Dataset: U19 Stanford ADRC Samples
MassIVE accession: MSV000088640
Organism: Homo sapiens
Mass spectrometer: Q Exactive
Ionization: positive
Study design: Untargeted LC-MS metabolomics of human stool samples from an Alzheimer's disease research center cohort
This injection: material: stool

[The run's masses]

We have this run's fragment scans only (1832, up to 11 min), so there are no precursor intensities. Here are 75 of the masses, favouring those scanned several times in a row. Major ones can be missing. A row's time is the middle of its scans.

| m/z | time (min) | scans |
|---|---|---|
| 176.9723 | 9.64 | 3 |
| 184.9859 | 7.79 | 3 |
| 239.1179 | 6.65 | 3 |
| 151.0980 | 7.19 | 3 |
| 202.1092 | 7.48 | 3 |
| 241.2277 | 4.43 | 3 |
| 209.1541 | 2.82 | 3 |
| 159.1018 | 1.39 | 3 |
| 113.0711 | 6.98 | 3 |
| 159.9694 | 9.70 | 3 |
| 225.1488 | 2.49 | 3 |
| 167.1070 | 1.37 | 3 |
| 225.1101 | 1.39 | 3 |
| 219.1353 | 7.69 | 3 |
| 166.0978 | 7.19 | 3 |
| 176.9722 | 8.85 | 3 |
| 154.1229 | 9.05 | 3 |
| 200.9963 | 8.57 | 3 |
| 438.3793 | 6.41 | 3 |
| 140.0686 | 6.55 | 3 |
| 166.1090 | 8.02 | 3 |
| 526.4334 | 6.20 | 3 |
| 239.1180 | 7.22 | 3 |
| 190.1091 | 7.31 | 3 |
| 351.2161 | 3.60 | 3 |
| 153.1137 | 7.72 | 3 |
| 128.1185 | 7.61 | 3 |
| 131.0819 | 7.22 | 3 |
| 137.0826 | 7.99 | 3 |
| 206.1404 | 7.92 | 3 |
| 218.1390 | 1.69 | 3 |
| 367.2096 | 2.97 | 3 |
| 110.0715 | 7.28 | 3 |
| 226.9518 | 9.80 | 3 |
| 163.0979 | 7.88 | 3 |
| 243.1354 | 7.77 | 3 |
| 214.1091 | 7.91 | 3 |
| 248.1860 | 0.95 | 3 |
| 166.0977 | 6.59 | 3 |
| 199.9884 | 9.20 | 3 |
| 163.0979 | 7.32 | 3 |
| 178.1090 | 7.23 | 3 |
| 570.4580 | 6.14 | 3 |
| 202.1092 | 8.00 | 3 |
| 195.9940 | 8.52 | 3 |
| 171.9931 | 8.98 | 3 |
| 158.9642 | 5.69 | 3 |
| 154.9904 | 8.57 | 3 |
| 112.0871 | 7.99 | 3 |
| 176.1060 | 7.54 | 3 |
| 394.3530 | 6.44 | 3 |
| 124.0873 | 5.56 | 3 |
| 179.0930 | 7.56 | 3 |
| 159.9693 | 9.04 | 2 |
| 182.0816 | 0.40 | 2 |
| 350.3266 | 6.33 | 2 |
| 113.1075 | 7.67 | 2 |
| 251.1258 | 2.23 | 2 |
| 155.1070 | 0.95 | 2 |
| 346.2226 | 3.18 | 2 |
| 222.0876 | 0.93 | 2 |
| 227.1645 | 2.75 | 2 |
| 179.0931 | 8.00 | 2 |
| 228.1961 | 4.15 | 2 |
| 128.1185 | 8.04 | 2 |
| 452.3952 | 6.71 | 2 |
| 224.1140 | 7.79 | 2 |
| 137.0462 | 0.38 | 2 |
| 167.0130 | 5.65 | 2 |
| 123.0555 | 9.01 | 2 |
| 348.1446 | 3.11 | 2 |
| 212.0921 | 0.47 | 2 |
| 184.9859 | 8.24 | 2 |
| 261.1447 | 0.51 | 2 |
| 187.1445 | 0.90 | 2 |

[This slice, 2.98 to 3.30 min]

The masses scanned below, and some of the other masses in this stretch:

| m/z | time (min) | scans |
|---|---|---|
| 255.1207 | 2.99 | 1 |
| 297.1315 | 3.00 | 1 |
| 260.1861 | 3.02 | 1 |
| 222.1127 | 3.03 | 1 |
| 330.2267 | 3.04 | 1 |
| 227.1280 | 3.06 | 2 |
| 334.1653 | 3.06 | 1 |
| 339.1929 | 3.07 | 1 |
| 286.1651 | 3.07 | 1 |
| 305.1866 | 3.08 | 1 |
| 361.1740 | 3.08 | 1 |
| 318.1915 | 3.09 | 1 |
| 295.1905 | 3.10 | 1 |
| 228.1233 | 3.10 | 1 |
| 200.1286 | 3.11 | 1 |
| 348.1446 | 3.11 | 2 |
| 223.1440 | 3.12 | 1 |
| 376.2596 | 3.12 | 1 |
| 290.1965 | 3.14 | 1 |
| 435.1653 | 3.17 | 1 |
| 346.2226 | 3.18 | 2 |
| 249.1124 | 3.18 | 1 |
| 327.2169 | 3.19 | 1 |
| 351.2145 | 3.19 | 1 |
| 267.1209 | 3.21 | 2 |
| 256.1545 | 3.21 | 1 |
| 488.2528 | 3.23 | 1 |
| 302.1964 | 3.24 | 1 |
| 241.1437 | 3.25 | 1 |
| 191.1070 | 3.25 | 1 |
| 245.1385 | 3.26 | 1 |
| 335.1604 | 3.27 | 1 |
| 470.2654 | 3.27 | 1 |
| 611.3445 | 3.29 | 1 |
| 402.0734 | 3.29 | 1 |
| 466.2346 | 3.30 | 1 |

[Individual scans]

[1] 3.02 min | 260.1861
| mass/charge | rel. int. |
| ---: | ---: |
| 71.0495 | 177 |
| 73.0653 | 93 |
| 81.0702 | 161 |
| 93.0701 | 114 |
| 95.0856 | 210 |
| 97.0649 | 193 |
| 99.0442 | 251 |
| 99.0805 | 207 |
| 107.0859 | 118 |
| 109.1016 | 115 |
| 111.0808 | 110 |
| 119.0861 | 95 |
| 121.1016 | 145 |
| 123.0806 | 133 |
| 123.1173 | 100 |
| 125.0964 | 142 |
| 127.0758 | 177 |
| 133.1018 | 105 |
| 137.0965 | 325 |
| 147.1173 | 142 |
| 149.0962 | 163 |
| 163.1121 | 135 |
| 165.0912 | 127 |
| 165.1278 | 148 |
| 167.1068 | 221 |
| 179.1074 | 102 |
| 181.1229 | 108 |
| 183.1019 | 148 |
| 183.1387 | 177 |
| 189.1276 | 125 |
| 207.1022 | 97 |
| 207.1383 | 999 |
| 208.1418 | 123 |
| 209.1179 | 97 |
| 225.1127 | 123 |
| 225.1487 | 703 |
Assigned product ions: 225.1487 C13H21O3+, 207.1383 C13H19O2+. Ion formula C13H26NO4+; adduct and structure open.

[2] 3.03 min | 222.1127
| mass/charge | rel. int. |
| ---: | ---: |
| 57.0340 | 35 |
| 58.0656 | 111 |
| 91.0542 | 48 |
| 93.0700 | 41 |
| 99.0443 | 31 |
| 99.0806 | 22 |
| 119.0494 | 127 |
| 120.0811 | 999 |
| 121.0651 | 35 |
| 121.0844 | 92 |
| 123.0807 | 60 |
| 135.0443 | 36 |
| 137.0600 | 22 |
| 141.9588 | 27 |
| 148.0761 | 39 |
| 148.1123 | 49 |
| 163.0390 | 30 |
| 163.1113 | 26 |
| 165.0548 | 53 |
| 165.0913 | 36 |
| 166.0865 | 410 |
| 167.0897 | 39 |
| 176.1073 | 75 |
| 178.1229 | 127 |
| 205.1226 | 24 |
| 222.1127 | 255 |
Peaks explained: 176.1073 C11H14NO+, 166.0865 C9H12NO2+, 120.0811 C8H10N+, 58.0656 C3H8N+. C12H15NO3, [M+H]+: CCC(=O)NC(Cc1ccccc1)C(=O)O or an isomer (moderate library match).

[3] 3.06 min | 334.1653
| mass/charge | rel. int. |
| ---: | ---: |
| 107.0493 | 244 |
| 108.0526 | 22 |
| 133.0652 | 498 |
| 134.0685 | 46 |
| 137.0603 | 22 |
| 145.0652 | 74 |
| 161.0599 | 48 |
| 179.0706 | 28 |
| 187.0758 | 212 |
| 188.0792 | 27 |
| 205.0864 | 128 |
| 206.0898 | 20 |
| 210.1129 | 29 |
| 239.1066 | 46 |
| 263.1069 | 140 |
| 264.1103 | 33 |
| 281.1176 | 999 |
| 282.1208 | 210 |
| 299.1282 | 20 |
Assigned product ions: 281.1176 C18H17O3+, 133.0652 C9H9O+. Likely formula C18H20O5 ([M+NH4]+, ion C18H24NO5+).

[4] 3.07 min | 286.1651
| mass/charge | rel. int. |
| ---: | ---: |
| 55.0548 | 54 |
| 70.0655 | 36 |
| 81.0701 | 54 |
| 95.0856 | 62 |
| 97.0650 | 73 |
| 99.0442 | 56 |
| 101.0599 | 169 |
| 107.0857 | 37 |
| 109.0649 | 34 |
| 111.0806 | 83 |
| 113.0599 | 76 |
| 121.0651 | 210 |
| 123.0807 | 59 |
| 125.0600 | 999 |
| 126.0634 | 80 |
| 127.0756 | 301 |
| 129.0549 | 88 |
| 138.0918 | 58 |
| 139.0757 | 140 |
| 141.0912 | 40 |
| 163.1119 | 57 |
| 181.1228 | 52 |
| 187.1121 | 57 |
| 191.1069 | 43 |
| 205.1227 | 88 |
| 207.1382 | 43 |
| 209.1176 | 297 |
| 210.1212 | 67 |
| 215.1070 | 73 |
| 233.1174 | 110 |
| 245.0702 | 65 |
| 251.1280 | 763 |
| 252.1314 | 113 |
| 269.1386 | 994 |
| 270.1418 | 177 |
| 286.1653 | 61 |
Fragment formulas: 269.1386 C14H21O5+, 251.1280 C14H19O4+, 209.1176 C12H17O3+, 127.0756 C7H11O2+, 125.0600 C7H9O2+, 121.0651 C8H9O+. Likely formula C14H20O5 ([M+NH4]+, ion C14H24NO5+).
Chance of each structure for C14H20O5 [M+NH4]+: CC1(C2CCC(C3(C)CCC(=O)O3)O2)CCC(=O)O1 (0.47); something else (0.53)

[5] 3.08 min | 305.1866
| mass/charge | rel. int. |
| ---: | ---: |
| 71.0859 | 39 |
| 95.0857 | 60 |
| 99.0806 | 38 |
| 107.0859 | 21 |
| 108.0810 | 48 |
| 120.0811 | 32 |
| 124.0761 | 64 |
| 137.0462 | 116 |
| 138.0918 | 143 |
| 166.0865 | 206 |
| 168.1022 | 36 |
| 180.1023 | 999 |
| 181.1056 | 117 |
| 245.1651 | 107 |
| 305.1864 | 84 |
Fragment formulas: 180.1023 C10H14NO2+, 166.0865 C9H12NO2+. Ion formula C17H25N2O3+; adduct and structure open.

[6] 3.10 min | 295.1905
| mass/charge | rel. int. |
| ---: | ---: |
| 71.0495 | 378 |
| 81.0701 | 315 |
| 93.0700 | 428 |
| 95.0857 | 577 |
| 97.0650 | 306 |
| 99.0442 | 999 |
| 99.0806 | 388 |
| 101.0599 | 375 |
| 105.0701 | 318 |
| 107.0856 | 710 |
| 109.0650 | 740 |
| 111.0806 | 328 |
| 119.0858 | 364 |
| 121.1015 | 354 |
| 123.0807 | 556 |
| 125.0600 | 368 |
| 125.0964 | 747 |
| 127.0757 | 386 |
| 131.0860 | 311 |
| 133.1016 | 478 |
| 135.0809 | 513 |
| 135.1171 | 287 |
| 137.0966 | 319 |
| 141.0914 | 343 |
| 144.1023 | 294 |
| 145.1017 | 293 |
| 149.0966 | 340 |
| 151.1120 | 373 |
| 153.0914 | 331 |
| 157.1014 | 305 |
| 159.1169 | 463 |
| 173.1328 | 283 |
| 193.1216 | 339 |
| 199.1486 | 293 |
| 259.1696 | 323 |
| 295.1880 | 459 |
Peaks explained: 125.0964 C8H13O+, 109.0650 C7H9O+, 99.0442 C5H7O2+. Ion formula C17H27O4+; adduct and structure open.

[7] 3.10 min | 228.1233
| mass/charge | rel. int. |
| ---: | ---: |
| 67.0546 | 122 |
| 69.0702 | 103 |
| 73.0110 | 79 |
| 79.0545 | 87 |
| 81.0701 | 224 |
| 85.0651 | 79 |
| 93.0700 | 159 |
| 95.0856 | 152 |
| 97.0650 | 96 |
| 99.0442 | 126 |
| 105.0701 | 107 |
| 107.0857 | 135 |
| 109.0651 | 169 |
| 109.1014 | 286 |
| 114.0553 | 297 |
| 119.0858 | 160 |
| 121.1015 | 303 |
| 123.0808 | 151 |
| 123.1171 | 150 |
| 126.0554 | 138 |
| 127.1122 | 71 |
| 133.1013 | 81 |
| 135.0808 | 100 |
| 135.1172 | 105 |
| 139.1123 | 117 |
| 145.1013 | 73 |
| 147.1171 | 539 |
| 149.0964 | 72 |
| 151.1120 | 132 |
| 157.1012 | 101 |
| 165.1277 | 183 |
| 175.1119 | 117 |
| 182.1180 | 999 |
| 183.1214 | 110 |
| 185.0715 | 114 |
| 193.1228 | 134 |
Peaks explained: 182.1180 C10H16NO2+, 121.1015 C9H13+. Likely formula C11H17NO4 ([M+H]+, ion C11H18NO4+). Likely class: Carboxylic acids and derivatives.
Chance of each structure for C11H17NO4 [M+H]+: CCC(C)C(C(=O)O)N1C(=O)CC(C)C1=O (0.20); something else (0.80)

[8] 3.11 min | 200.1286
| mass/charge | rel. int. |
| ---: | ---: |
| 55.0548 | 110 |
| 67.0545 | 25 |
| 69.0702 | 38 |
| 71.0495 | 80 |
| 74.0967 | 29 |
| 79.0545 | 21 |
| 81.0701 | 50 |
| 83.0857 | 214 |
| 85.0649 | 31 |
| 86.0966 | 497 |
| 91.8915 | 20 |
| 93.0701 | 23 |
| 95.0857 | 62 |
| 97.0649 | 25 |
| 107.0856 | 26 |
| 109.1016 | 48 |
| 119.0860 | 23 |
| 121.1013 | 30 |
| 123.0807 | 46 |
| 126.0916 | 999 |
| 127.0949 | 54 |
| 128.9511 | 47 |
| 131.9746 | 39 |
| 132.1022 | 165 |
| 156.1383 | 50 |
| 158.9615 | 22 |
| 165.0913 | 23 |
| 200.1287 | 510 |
Fragment formulas: 132.1022 C6H14NO2+, 126.0916 C7H12NO+, 86.0966 C5H12N+, 83.0857 C6H11+. Ion formula C10H18NO3+; adduct and structure open.

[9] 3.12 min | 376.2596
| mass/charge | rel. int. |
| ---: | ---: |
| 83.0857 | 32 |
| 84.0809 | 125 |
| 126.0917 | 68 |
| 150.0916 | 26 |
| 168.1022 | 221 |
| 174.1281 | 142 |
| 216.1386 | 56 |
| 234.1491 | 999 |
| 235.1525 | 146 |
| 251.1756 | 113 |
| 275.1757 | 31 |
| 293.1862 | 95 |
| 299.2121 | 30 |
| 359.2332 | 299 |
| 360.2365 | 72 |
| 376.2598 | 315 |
Peaks explained: 359.2332 C21H31N2O3+, 234.1491 C14H20NO2+, 168.1022 C9H14NO2+. Likely formula C21H33N3O3 ([M+H]+, ion C21H34N3O3+).

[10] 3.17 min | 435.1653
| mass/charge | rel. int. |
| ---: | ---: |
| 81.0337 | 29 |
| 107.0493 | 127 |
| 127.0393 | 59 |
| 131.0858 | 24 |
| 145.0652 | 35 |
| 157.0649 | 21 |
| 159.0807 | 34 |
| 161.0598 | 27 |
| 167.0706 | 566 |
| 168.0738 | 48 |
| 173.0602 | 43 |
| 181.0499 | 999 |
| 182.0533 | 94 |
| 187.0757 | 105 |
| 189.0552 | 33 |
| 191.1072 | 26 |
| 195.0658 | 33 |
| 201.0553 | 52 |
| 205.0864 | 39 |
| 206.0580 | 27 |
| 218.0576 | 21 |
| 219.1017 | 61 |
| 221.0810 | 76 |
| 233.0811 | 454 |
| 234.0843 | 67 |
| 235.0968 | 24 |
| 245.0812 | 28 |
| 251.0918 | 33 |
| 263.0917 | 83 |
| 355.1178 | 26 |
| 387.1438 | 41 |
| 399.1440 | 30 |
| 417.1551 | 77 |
Fragment formulas: 181.0499 C9H9O4+, 167.0706 C9H11O3+. Likely formula C22H26O9 ([M+H]+, ion C22H27O9+). Likely class: Furanoid lignans.
Chance of each structure for C22H26O9 [M+H]+: Ciwujiatone, COc1cc(C(=O)C2COC(c3cc(OC)c(O)c(OC)c3)C2CO)cc(OC)c1O (0.45); COc1cc(C2OCC3C2COC3(O)c2cc(OC)c(O)c(OC)c2)cc(OC)c1O (in silico) (0.03); something else (0.52)

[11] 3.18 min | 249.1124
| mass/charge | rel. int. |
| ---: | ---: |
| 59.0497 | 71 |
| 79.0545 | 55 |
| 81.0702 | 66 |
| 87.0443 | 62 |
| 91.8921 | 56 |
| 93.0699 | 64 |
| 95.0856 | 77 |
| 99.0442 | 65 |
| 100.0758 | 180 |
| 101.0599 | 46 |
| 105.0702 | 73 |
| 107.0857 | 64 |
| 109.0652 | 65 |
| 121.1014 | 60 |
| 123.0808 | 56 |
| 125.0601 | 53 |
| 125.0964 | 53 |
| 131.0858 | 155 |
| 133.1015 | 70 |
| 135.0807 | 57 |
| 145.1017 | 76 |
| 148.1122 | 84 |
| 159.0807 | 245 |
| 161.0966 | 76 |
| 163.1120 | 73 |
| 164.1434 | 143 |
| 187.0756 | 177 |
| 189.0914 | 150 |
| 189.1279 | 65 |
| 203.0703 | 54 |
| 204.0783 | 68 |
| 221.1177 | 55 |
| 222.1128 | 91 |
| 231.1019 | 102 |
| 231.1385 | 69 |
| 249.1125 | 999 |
Peaks explained: 187.0756 C12H11O2+, 159.0807 C11H11O+, 131.0858 C10H11+. Ion formula C14H17O4+; adduct and structure open.

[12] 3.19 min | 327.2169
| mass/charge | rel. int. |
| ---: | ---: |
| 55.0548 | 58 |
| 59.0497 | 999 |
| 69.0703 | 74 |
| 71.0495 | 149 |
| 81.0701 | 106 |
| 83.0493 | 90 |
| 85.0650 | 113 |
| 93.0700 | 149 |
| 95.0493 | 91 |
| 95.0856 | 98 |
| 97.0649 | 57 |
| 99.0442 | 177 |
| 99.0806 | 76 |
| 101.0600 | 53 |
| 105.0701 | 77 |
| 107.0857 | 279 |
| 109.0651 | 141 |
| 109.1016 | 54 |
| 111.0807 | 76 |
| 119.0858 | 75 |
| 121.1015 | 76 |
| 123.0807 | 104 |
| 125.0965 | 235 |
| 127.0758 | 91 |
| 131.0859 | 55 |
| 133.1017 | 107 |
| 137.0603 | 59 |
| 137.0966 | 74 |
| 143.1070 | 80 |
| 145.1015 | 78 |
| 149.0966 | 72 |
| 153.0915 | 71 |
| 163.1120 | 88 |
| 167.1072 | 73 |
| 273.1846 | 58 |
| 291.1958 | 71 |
Peaks explained: 125.0965 C8H13O+, 107.0857 C8H11+, 99.0442 C5H7O2+, 93.0700 C7H9+, 71.0495 C4H7O+, 59.0497 C3H7O+. Ion formula C18H31O5+; adduct and structure open.

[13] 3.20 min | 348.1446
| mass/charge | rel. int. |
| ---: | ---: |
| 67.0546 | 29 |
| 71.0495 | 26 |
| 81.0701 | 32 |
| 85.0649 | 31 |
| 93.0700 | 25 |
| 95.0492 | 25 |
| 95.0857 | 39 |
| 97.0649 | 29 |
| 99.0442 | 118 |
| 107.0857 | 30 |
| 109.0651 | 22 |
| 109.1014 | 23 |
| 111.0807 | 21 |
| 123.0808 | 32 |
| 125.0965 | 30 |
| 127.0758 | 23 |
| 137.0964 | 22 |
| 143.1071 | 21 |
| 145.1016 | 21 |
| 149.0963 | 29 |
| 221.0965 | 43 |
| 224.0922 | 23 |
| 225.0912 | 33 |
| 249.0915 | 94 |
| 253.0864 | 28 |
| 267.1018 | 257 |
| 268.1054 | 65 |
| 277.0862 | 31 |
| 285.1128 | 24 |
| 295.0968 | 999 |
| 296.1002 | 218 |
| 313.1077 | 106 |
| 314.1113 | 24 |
Likely formula C18H18O6 ([M+NH4]+, ion C18H22NO6+).
Chance of each structure for C18H18O6 [M+NH4]+: O=C(O)CCc1ccc(O)c(-c2cc(CCC(=O)O)ccc2O)c1 (0.21); 2,2-bis(3-hydroxyphenyl)hexanedioic acid, O=C(O)CCCC(C(=O)O)(c1cccc(O)c1)c1cccc(O)c1 (0.05); something else (0.74)

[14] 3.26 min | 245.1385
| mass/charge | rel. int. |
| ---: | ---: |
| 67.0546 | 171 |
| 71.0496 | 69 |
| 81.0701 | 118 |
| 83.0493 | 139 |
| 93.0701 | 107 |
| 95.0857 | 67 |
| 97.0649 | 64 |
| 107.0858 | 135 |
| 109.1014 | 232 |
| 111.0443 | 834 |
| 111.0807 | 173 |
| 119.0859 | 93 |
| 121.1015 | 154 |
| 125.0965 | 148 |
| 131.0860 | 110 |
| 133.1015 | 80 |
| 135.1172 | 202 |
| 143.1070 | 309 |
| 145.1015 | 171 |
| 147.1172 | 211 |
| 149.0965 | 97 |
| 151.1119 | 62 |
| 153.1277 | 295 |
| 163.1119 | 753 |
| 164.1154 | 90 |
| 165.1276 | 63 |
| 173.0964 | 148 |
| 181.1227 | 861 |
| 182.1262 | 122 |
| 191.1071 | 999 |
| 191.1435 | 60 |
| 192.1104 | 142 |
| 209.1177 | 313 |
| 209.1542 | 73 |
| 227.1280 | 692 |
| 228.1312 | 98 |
Peaks explained: 191.1071 C12H15O2+, 181.1227 C11H17O2+. Likely formula C12H20O5 ([M+H]+, ion C12H21O5+).
Chance of each structure for C12H20O5 [M+H]+: 4-Oxododecanedioic acid, O=C(O)CCCCCCCC(=O)CCC(=O)O (0.18); something else (0.82)

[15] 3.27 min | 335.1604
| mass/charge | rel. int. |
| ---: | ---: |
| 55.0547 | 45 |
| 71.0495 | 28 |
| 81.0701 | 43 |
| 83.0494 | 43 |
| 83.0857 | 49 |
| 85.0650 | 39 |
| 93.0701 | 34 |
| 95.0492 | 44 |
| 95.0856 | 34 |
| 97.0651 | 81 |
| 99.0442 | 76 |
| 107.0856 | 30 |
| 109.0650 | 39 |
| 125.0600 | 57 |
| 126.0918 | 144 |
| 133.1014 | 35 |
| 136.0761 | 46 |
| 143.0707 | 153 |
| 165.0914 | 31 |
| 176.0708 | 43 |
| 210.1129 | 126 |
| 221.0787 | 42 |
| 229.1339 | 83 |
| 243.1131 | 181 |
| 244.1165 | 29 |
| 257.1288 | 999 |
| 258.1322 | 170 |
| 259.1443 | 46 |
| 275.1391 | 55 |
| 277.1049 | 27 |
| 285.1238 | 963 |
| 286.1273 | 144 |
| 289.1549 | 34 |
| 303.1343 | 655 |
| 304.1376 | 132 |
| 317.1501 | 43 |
Assigned product ions: 303.1343 C16H19N2O4+, 285.1238 C16H17N2O3+, 257.1288 C15H17N2O2+, 243.1131 C14H15N2O2+. Likely formula C17H22N2O5 ([M+H]+, ion C17H23N2O5+).

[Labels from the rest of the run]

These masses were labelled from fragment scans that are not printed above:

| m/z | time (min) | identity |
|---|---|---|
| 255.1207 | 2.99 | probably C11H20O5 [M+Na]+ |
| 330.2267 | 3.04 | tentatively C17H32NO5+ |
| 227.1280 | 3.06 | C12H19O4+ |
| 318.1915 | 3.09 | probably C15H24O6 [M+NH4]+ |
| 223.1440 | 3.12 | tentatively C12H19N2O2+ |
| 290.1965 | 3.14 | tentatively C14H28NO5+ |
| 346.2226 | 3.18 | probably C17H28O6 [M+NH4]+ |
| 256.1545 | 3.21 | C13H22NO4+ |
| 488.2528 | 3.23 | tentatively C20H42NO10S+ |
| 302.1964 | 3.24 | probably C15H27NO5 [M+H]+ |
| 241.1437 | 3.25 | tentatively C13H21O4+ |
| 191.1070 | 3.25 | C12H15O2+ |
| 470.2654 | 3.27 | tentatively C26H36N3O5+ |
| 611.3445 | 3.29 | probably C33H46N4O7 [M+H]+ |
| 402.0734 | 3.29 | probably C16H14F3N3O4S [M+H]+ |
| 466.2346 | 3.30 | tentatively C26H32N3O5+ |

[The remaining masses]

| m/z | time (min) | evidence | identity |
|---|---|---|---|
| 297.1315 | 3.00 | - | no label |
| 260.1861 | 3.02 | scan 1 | C13H26NO4+ |
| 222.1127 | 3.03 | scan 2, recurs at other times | tentatively CCC(=O)NC(Cc1ccccc1)C(=O)O or an isomer, C12H15NO3 [M+H]+ (perhaps background, or a peak's tail) |
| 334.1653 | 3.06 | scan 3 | probably C18H20O5 [M+NH4]+ |
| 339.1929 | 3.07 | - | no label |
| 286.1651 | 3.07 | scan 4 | probably C14H20O5 [M+NH4]+ |
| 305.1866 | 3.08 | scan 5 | C17H25N2O3+ |
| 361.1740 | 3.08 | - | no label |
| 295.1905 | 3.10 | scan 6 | C17H27O4+ |
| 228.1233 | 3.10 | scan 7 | probably C11H17NO4 [M+H]+ |
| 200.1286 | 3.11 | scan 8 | C10H18NO3+ |
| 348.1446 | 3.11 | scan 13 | probably C18H18O6 [M+NH4]+ |
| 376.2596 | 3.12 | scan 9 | probably C21H33N3O3 [M+H]+ |
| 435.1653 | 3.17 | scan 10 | probably C22H26O9 [M+H]+ |
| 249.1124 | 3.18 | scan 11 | C14H17O4+ |
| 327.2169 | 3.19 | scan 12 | C18H31O5+ |
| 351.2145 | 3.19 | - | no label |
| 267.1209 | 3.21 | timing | probably [M+Na]+ of the molecule that gives 245.1385 (C12H20O5) |
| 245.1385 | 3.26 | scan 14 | probably C12H20O5 [M+H]+ |
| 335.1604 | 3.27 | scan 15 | probably C17H22N2O5 [M+H]+ |

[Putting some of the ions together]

- At 3.26 min, 2 masses probably come from one molecule, C12H20O5: 245.1385 [M+H]+ and 267.1209 [M+Na]+.